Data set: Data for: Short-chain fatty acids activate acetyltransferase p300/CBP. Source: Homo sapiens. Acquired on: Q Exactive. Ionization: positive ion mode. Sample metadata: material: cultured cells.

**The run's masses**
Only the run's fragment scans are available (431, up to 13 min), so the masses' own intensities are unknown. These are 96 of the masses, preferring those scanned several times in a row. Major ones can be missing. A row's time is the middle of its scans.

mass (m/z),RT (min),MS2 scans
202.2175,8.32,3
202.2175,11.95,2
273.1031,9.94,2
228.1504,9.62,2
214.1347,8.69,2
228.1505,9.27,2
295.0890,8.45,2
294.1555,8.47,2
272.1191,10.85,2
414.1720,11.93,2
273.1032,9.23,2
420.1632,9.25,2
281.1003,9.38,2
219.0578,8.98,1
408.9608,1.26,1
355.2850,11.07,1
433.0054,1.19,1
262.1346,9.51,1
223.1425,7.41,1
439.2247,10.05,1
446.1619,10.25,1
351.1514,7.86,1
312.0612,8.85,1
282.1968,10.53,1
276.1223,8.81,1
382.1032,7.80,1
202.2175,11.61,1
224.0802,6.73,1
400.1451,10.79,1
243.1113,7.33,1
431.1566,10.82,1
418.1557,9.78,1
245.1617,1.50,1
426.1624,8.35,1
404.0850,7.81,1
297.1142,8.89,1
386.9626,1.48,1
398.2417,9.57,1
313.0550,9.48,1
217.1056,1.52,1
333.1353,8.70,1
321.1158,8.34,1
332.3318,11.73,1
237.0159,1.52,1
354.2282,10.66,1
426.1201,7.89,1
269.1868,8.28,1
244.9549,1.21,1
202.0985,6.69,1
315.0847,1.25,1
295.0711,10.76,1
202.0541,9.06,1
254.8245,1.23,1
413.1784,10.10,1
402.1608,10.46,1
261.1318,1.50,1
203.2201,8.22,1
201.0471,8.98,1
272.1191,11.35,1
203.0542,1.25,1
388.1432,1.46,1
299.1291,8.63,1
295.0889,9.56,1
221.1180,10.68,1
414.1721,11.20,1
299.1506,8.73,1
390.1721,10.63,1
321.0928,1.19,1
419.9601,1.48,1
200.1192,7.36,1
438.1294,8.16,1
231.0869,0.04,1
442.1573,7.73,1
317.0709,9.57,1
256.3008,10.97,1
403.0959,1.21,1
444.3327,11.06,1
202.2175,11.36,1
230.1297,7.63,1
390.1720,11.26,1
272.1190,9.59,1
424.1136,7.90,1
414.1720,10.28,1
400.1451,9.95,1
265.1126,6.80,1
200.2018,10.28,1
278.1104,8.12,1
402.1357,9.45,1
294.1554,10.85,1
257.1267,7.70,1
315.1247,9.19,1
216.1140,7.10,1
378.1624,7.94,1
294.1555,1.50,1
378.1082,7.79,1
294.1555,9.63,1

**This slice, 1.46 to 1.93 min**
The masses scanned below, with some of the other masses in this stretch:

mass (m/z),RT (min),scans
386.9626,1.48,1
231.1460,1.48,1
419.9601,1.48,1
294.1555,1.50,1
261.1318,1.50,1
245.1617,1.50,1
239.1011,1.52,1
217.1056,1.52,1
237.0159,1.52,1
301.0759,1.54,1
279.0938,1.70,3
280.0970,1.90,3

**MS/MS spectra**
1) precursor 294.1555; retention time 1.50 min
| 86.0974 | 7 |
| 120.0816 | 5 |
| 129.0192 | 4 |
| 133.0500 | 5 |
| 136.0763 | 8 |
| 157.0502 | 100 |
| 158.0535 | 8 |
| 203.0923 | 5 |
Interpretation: Tentatively Triethyl citrate, CCOC(=O)CC(O)(CC(=O)OCC)C(=O)OCC (C12H20O7, [M+NH4]+). Class: Carboxylic acids and derivatives.
Ranked candidates for C12H20O7 [M+NH4]+: Triethyl citrate, CCOC(=O)CC(O)(CC(=O)OCC)C(=O)OCC 68%; none of these 32%
Peak formulas, by exact mass: m/z 129.0192 C5H5O4+; m/z 203.0923 C9H15O5+ (C3H9NO2 lost)

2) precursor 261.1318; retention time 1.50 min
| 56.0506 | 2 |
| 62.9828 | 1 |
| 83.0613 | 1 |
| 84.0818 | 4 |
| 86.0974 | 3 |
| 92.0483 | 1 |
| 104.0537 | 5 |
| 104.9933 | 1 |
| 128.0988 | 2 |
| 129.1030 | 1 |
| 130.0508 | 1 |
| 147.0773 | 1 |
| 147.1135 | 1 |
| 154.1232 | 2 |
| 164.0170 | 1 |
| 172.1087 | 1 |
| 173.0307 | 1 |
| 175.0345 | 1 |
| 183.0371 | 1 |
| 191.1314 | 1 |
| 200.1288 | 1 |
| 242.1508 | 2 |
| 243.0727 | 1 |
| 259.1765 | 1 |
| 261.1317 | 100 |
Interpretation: Small ions: 172.1087 C7H14N3O2+, 154.1232 C9H16NO+.

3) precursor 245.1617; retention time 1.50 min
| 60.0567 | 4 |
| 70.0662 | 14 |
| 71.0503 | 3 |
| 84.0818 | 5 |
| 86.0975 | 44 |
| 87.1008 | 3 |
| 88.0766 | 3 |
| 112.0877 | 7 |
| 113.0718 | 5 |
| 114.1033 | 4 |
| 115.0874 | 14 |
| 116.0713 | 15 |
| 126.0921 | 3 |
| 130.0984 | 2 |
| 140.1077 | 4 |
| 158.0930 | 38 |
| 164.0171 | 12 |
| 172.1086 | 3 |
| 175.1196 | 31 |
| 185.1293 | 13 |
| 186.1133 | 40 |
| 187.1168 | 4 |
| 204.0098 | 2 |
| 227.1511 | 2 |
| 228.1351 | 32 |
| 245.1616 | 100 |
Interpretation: [M+H]+ of C10H20N4O3; a weak lead is C4:0 N-Acyl Arginine, CCCC(=O)NC(CCCNC(=N)N)C(=O)O or something close to it. This structure is predicted, not taken from a compound database. Class: Carboxylic acids and derivatives.
Peak formulas, by exact mass: m/z 70.0662 C4H8N+; m/z 71.0503 C4H7O+; m/z 84.0818 C5H10N+; m/z 86.0975 C5H12N+; m/z 88.0766 C4H10NO+; m/z 112.0877 C5H10N3+; m/z 113.0718 C5H9N2O+; m/z 114.1033 C5H12N3+; m/z 115.0874 C5H11N2O+; m/z 116.0713 C5H10NO2+; m/z 126.0921 C7H12NO+; m/z 130.0984 C5H12N3O+; m/z 140.1077 C8H14NO+; m/z 158.0930 C6H12N3O2+ (C4H9NO lost); m/z 172.1086 C7H14N3O2+ (C3H7NO lost); m/z 175.1196 C6H15N4O2+ (C4H6O lost); m/z 185.1293 C9H17N2O2+ (CH4N2O lost); m/z 186.1133 C9H16NO3+ (CH5N3 lost); m/z 227.1511 C10H19N4O2+ (H2O lost); m/z 228.1351 C10H18N3O3+ (NH3 lost); m/z 245.1616 precursor

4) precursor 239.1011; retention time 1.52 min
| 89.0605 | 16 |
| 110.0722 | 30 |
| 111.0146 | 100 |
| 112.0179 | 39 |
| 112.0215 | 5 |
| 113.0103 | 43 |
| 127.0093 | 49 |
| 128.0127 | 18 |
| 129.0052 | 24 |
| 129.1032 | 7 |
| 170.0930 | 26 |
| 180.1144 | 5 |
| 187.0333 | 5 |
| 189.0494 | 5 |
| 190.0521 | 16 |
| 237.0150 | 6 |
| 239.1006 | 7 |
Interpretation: Ion formula C9H16N2NaO4+; adduct and structure open. Another ion of the same compound would help confirm this.

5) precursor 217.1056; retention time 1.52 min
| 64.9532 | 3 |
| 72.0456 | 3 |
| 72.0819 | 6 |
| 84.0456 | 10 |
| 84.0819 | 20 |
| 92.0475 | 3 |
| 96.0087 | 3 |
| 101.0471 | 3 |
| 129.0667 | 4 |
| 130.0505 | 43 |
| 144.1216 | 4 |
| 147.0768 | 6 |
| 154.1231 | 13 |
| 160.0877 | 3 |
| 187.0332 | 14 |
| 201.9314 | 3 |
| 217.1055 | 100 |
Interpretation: Small ions: 147.0768 C5H11N2O3+.

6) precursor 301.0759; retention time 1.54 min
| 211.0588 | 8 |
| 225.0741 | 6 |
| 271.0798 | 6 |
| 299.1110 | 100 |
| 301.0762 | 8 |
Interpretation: Best ion formula, uncertain: C18H15NaOP+. Another ion of the same compound would help confirm this. Much of the strong signal is not assigned to this ion.

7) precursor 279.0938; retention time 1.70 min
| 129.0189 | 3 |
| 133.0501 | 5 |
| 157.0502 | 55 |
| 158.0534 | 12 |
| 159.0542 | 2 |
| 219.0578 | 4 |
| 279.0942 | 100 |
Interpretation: Best ion formula, uncertain: C18H16OP+.

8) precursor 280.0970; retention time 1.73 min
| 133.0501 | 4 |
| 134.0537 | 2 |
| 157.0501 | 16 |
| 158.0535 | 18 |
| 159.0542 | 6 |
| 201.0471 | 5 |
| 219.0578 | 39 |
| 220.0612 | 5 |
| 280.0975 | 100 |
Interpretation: Best ion formula, uncertain: C18H16OP+. The selected precursor is its M+1 isotope peak.

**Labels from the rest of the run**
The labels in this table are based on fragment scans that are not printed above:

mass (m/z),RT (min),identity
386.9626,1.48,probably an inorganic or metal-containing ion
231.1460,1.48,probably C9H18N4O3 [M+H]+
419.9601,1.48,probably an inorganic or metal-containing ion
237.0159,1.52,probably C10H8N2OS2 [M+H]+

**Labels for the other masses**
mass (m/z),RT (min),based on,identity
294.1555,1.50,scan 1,"tentatively Triethyl citrate, C12H20O7 [M+NH4]+, usually a lab contaminant"
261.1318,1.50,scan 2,unassigned
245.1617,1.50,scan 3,"tentatively C4:0 N-Acyl Arginine or an isomer, C10H20N4O3 [M+H]+"
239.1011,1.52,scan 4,probably C9H16N2NaO4+
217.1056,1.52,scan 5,unassigned
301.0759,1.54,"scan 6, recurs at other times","tentatively C18H15NaOP+ (the spectrum may be mixed) (perhaps background, or a peak's tail)"
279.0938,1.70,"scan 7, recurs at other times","tentatively C18H16OP+ (perhaps background, or a peak's tail)"
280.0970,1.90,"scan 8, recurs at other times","perhaps an isotope peak of C18H16OP+ (perhaps background, or a peak's tail)"